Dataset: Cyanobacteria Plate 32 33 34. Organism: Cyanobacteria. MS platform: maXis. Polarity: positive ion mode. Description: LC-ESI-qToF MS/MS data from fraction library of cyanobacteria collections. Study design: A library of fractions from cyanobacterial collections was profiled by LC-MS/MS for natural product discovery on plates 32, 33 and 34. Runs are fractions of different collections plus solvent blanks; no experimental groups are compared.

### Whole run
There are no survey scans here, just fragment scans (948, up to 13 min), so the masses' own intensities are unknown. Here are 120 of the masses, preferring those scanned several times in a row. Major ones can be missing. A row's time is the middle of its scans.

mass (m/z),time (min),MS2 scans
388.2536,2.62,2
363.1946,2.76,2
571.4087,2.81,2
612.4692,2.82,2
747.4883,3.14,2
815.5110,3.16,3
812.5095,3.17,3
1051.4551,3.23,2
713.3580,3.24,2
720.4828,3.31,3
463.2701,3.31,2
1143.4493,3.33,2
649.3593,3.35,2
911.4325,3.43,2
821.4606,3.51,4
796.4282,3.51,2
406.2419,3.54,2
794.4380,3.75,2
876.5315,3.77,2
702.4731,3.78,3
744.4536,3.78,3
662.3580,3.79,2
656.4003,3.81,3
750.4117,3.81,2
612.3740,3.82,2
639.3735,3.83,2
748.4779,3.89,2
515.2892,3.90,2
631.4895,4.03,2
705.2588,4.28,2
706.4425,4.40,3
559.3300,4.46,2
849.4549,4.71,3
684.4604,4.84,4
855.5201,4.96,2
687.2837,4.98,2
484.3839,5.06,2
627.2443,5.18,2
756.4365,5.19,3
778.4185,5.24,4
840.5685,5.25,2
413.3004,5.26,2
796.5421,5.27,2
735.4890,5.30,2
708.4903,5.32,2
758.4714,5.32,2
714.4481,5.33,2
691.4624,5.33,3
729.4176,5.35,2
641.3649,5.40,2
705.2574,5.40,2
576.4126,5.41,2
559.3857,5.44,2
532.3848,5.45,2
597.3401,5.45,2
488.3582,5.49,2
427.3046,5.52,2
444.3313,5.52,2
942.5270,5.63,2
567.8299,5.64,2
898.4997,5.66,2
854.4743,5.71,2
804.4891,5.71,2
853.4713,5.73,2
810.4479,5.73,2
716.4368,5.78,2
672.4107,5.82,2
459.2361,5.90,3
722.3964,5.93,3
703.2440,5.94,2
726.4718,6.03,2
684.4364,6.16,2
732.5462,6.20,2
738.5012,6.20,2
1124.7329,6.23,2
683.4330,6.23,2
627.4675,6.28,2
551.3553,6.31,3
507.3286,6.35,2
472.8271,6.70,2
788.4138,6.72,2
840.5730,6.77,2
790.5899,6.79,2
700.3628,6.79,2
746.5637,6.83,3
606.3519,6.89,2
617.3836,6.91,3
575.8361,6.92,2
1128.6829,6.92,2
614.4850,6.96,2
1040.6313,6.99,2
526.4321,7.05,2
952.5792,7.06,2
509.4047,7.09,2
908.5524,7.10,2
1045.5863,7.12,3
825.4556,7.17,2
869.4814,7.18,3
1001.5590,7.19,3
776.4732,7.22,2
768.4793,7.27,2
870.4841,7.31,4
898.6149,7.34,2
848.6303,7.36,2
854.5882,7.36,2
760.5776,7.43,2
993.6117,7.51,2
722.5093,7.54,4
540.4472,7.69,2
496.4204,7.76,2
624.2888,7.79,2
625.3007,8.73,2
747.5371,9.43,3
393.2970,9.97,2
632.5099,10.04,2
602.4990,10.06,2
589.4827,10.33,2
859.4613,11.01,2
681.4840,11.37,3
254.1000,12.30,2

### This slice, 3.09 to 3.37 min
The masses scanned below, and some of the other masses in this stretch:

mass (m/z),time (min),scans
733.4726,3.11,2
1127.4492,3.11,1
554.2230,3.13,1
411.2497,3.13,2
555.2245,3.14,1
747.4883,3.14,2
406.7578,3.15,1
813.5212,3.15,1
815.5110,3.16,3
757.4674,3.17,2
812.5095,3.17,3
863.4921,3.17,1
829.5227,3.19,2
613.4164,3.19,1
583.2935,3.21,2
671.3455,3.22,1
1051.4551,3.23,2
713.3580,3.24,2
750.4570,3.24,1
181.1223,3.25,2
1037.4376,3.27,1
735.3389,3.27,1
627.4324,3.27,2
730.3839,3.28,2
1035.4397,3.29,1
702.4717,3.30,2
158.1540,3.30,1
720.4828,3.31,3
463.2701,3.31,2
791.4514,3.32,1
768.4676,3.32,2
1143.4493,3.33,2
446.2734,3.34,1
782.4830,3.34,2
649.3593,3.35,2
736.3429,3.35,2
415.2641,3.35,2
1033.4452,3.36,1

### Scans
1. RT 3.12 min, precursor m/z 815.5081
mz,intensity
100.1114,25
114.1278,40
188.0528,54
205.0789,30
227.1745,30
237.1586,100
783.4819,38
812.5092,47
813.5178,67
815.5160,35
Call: Mass differences fit CH4O to 783.4819. Ion C43H71N6O7S+, likely [M+H]+ of C43H70N6O7S; structure open. This scan alone may not settle the call. Confidence 0.72.

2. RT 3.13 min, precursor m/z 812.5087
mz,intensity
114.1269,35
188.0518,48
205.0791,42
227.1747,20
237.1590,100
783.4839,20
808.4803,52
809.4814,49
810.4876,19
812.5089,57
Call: Assigned product ions: 783.4839 C42H67N6O6S+, 237.1590 C13H21N2O2+, 205.0791 C11H13N2S+, 114.1269 C7H16N+. Ion C43H70N7O6S+, likely [M+H]+ of C43H69N7O6S; structure open. Confidence 0.84. Likely class: Peptidomimetics.
Possible structures for C43H66N6O6S [M+NH4]+ (probability): CCC(C)C(C(CC(=O)N1CCCC1C(OC)C(C)C(=O)NC(Cc1ccccc1)c1nccs1)OC)N(C)C(=O)C(NC(=O)C1C2CCC(C2)N1C)C(C)C: 0.16; none of these: 0.84

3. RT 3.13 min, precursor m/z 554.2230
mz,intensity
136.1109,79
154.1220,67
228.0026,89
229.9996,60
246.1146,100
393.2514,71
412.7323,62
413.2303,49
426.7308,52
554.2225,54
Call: No confident formula. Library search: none.

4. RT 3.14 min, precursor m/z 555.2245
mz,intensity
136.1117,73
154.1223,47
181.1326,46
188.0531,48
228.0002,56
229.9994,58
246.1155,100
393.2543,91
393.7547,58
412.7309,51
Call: By mass alone: 136.1117 C9H14N+. No confident formula. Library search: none.

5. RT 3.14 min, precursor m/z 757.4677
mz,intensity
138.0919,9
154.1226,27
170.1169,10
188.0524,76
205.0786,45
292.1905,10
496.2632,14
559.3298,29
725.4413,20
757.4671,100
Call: Mass differences fit CH4O to 725.4413. Ion C40H65N6O6S+, likely [M+H]+ of C40H64N6O6S; structure open. Confidence 0.96.
Possible structures for C40H64N6O6S [M+H]+ (probability): CCC(C)C(C(CC(=O)N1CCCC1C(OC)C(C)C(=O)NC(Cc1ccccc1)c1nccs1)OC)N(C)C(=O)C(NC(=O)C(C)(C)NC)C(C)C: 0.18; CCC(C)C(C(CC(=O)N1CCCC1C(OC)C(C)C(=O)NC(Cc1ccccc1)c1nccs1)OC)N(C)C(=O)C(NC(=O)C(C)(C)CN)C(C)C: 0.07; CCC(C)C(C(CC(=O)N1CCCC1C(OC)C(C)C(=O)NC(Cc1ccccc1)c1nccs1)OC)N(C)C(=O)C(NC(=O)C(N)C(C)C)C(C)C: 0.04; none of these: 0.71

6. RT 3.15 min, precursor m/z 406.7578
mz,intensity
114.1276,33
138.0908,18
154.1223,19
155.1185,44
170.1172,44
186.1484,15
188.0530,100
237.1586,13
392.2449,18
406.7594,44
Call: By mass alone: 155.1185 C8H15N2O+, 114.1276 C7H16N+. No confident formula. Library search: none.

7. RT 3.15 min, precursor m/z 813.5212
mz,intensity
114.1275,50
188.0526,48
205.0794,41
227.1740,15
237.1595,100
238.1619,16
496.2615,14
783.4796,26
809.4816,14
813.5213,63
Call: By mass alone: 114.1275 C7H16N+. No confident formula. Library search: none.

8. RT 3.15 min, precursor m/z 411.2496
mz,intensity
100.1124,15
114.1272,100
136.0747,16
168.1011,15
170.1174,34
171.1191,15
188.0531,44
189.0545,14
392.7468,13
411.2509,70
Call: By mass alone: 114.1272 C7H16N+, 100.1124 C6H14N+. No confident formula. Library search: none.

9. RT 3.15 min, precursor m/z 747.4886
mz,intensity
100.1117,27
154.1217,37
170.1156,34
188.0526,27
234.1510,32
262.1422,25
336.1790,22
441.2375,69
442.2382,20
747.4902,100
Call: Peaks explained: 441.2375 C25H33N2O5+, 154.1217 C9H16NO+, 100.1117 C6H14N+. Tentatively Symplostatin 3, CCC(C)C(C(CC(=O)N1CCCC1C(OC)C(C)C(=O)OC(Cc1ccccc1)C(=O)O)OC)N(C)C(=O)C(NC(=O)C(C(C)C)N(C)C)C(C)C or a related isomer (C40H66N4O9, [M+H]+). Confidence 0.51.

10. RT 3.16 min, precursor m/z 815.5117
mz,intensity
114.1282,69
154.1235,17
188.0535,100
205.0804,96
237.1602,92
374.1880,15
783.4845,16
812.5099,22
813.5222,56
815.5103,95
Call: Mass differences fit CH4O to 783.4845. Ion C43H71N6O7S+, likely [M+H]+ of C43H70N6O7S; structure open. This scan alone may not settle the call. Confidence 0.73.

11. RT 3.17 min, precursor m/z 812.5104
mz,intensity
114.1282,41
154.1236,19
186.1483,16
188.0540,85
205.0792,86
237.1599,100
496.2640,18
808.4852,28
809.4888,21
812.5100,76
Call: Fragment formulas: 237.1599 C13H21N2O2+, 205.0792 C11H13N2S+, 154.1236 C9H16NO+, 114.1282 C7H16N+. Ion C43H70N7O6S+, likely [M+H]+ of C43H69N7O6S; structure open. Confidence 0.85. Likely class: Peptidomimetics.
Possible structures for C43H66N6O6S [M+NH4]+ (probability): CCC(C)C(C(CC(=O)N1CCCC1C(OC)C(C)C(=O)NC(Cc1ccccc1)c1nccs1)OC)N(C)C(=O)C(NC(=O)C1C2CCC(C2)N1C)C(C)C: 0.16; none of these: 0.84

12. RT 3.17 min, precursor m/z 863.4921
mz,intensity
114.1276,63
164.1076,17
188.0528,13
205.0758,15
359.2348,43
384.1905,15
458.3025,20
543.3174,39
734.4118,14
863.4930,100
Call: By mass alone: 164.1076 C10H14NO+, 114.1276 C7H16N+. No confident formula. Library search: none.

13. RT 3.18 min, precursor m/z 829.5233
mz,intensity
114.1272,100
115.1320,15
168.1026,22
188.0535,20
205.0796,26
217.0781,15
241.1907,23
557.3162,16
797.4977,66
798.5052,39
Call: Mass differences fit CH4O to 797.4977. By mass alone: 114.1272 C7H16N+. No confident formula. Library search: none.

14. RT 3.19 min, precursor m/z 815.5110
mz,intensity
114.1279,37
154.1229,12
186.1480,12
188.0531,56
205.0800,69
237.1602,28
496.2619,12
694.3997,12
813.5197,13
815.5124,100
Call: Assigned product ions: 237.1602 C13H21N2O2+, 205.0800 C11H13N2S+, 188.0531 C11H10NS+, 186.1480 C10H20NO2+, 154.1229 C9H16NO+, 114.1279 C7H16N+. Ion C43H71N6O7S+, likely [M+H]+ of C43H70N6O7S; structure open. Confidence 0.79.

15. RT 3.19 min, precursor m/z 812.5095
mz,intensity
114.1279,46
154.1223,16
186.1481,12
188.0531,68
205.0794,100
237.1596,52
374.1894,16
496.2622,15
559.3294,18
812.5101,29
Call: Fragment formulas: 496.2622 C28H38N3O3S+, 237.1596 C13H21N2O2+, 205.0794 C11H13N2S+, 186.1481 C10H20NO2+, 154.1223 C9H16NO+, 114.1279 C7H16N+. Ion C43H70N7O6S+, likely [M+H]+ of C43H69N7O6S; structure open. Confidence 0.84. Likely class: Peptidomimetics.
Possible structures for C43H66N6O6S [M+NH4]+ (probability): CCC(C)C(C(CC(=O)N1CCCC1C(OC)C(C)C(=O)NC(Cc1ccccc1)c1nccs1)OC)N(C)C(=O)C(NC(=O)C1C2CCC(C2)N1C)C(C)C: 0.16; none of these: 0.84

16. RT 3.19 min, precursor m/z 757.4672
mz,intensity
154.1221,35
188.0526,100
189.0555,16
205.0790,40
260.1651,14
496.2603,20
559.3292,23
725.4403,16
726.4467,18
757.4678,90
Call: Mass differences fit CH4O to 725.4403. Peaks explained: 725.4403 C39H61N6O5S+, 260.1651 C16H22NO2+, 205.0790 C11H13N2S+, 188.0526 C11H10NS+, 154.1221 C9H16NO+. Ion C40H65N6O6S+, likely [M+H]+ of C40H64N6O6S; structure open. Confidence 0.94.
Possible structures for C40H64N6O6S [M+H]+ (probability): CCC(C)C(C(CC(=O)N1CCCC1C(OC)C(C)C(=O)NC(Cc1ccccc1)c1nccs1)OC)N(C)C(=O)C(NC(=O)C(C)(C)NC)C(C)C: 0.18; CCC(C)C(C(CC(=O)N1CCCC1C(OC)C(C)C(=O)NC(Cc1ccccc1)c1nccs1)OC)N(C)C(=O)C(NC(=O)C(C)(C)CN)C(C)C: 0.07; CCC(C)C(C(CC(=O)N1CCCC1C(OC)C(C)C(=O)NC(Cc1ccccc1)c1nccs1)OC)N(C)C(=O)C(NC(=O)C(N)C(C)C)C(C)C: 0.04; none of these: 0.71

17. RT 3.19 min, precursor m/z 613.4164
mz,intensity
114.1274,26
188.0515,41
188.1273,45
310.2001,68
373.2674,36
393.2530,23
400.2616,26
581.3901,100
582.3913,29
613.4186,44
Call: Mass differences fit CH4O to 581.3901. By mass alone: 114.1274 C7H16N+. No confident formula. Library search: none.

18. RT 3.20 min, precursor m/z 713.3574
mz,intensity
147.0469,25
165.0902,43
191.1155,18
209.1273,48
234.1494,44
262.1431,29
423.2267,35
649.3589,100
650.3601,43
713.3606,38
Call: Assigned product ions: 262.1431 C15H20NO3+, 234.1494 C14H20NO2+, 209.1273 C11H17N2O2+, 165.0902 C10H13O2+. Ion formula probably C37H53N4O8S+. Confidence 0.59.

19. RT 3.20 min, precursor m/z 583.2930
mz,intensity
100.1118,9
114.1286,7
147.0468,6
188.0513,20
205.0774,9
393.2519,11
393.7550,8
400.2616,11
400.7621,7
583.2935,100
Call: By mass alone: 114.1286 C7H16N+, 100.1118 C6H14N+. No confident formula. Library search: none.

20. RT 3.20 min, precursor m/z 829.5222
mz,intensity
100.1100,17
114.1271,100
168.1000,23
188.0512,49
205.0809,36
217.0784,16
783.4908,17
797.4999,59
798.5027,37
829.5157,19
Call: By mass alone: 114.1271 C7H16N+. No confident formula. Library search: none.

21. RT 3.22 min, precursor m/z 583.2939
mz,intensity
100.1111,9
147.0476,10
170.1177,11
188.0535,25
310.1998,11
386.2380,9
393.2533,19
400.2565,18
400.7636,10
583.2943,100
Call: By mass alone: 100.1111 C6H14N+. No confident formula. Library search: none.

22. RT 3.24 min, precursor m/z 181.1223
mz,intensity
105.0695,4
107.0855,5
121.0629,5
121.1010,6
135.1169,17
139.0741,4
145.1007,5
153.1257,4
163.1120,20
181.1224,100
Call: Mass differences fit H2O to 163.1120, 2 H2O to 145.1007, CH2O2 to 135.1169, C2H4O2 to 121.1010. Peaks explained: 163.1120 C11H15O+, 135.1169 C10H15+, 121.1010 C9H13+, 107.0855 C8H11+. [M+H]+ of C11H16O2, probably Dihydroactinidiolide, CC1(C)CCCC2(C)OC(=O)C=C12. Confidence 0.81. Likely class: Benzofurans.
Possible structures for C11H16O2 [M+H]+ (probability): Dihydroactinidiolide, CC1(C)CCCC2(C)OC(=O)C=C12: 0.81; none of these: 0.19

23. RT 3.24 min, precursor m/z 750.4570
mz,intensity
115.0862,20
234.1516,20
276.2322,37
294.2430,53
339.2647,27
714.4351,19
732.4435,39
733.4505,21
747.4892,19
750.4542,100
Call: Mass differences fit H2O to 732.4435, 2 H2O to 714.4351. By mass alone: 115.0862 C5H11N2O+. No confident formula. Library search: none.

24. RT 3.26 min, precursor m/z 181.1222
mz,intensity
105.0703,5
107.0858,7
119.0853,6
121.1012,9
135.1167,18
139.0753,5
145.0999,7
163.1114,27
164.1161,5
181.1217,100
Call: Mass differences fit H2O to 163.1114, 2 H2O to 145.0999, CH2O2 to 135.1167, C2H4O2 to 121.1012. Fragments: 163.1114 C11H15O+, 139.0753 C8H11O2+, 135.1167 C10H15+, 121.1012 C9H13+, 119.0853 C9H11+, 107.0858 C8H11+. [M+H]+ of C11H16O2, probably Dihydroactinidiolide, CC1(C)CCCC2(C)OC(=O)C=C12. Confidence 0.80. Likely class: Benzofurans.
Possible structures for C11H16O2 [M+H]+ (probability): Dihydroactinidiolide, CC1(C)CCCC2(C)OC(=O)C=C12: 0.80; none of these: 0.20

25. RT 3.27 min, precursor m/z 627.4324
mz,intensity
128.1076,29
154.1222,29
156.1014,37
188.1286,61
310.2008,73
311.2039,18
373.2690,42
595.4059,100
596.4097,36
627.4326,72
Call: Mass differences fit CH4O to 595.4059. By mass alone: 128.1076 C7H14NO+. Formula candidates: C32H59N4O8+, score 0.24. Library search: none.

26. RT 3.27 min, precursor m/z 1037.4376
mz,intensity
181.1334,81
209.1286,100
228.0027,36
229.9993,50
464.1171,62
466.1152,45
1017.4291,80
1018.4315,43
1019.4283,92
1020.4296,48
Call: Mass differences fit H2O to 1019.4283, HF to 1017.4291. No confident formula. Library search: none.

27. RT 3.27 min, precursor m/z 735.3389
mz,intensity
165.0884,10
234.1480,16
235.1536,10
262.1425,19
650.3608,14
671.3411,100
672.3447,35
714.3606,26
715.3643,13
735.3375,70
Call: Ion C37H52N4NaO8S+, likely [M+Na]+ of C37H52N4O8S; structure open. This ion alone may not settle the call. Confidence 0.87.

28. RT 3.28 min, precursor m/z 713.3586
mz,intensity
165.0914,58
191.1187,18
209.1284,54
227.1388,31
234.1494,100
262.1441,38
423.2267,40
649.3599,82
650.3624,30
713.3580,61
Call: Elutes with scan 27, and the two masses fit one molecule, C37H52N4O8S, as [M+Na]+ there and [M+H]+ here. That would make the ion C37H53N4O8S+.

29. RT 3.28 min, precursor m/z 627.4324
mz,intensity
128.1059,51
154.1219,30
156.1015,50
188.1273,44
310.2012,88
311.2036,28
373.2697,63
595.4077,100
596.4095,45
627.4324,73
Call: Mass differences fit CH4O to 595.4077. No confident formula. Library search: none.

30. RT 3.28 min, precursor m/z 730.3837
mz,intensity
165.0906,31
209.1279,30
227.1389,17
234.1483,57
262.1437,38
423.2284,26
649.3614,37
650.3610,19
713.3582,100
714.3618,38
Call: Appears at about the same time as scan 27, and the two masses fit one molecule, C37H52N4O8S, as [M+Na]+ there and [M+NH4]+ here. That would make the ion C37H56N5O8S+.

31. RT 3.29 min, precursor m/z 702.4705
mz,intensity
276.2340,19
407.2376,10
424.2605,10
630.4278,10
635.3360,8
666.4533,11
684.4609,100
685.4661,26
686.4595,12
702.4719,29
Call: Mass differences fit H2O to 684.4609. Formula candidates: C36H68N3O8S+, score 0.11. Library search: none.

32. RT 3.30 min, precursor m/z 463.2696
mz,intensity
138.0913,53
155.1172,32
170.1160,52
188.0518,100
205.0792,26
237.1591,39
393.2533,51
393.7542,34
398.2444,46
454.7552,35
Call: No confident formula. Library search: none.

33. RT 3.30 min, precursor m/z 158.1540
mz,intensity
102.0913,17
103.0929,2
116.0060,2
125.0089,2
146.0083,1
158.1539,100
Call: Mass differences fit C4H8 to 102.0913. Ion C9H20NO+, likely [M+H]+ of C9H19NO; structure open. This scan alone may not settle the call. Confidence 0.82.

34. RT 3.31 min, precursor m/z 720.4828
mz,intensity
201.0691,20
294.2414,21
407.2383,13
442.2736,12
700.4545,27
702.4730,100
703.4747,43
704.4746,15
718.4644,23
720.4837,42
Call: Mass differences fit H2O to 702.4730. No confident formula. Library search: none.

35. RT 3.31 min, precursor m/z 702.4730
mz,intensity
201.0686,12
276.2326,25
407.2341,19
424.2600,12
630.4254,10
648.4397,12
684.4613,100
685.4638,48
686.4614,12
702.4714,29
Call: Mass differences fit H2O to 684.4613, 3 H2O to 648.4397. No confident formula. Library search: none.

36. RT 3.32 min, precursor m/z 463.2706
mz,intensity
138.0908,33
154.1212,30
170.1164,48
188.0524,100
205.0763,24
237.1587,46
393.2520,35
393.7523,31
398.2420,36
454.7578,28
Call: No confident formula. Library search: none.

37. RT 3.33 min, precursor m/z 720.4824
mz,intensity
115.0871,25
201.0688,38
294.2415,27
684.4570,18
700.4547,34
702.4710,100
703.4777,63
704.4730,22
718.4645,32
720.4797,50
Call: Mass differences fit H2O to 702.4710, 2 H2O to 684.4570. By mass alone: 115.0871 C5H11N2O+. No confident formula. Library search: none.

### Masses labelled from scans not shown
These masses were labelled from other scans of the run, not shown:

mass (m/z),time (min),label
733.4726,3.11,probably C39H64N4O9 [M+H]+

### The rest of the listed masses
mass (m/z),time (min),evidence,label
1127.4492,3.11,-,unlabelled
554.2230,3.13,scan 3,unlabelled
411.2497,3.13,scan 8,unlabelled
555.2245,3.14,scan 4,unlabelled
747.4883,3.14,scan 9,"tentatively Symplostatin 3 or an isomer, C40H66N4O9 [M+H]+"
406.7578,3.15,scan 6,unlabelled
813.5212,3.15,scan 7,unlabelled
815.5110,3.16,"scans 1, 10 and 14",probably C43H70N6O7S [M+H]+
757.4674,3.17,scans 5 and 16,probably C40H64N6O6S [M+H]+
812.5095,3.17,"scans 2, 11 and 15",probably C43H69N7O6S [M+H]+
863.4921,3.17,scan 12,unlabelled
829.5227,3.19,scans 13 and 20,unlabelled
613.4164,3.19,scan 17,unlabelled
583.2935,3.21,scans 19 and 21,unlabelled
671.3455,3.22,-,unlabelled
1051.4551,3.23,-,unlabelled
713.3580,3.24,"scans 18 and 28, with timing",probably [M+H]+ of the molecule that gives 730.3839 (C37H52N4O8S)
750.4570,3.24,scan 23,unlabelled
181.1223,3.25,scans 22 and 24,"likely Dihydroactinidiolide, C11H16O2 [M+H]+"
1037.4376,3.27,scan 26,unlabelled
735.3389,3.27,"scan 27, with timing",probably [M+Na]+ of the molecule that gives 730.3839 (C37H52N4O8S)
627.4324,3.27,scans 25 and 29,unlabelled
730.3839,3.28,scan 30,probably C37H52N4O8S [M+NH4]+
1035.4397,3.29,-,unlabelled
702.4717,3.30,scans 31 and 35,unlabelled
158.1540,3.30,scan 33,probably C9H19NO [M+H]+
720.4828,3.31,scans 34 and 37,unlabelled
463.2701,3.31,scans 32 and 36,unlabelled
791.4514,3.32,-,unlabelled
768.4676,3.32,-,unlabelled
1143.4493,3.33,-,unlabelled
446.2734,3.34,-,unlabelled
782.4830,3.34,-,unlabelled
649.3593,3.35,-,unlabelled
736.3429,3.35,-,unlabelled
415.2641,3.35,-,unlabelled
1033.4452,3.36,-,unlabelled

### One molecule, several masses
- At 3.28 min, 3 masses probably come from one molecule, C37H52N4O8S: 730.3839 [M+NH4]+, 713.3580 [M+H]+ and 735.3389 [M+Na]+.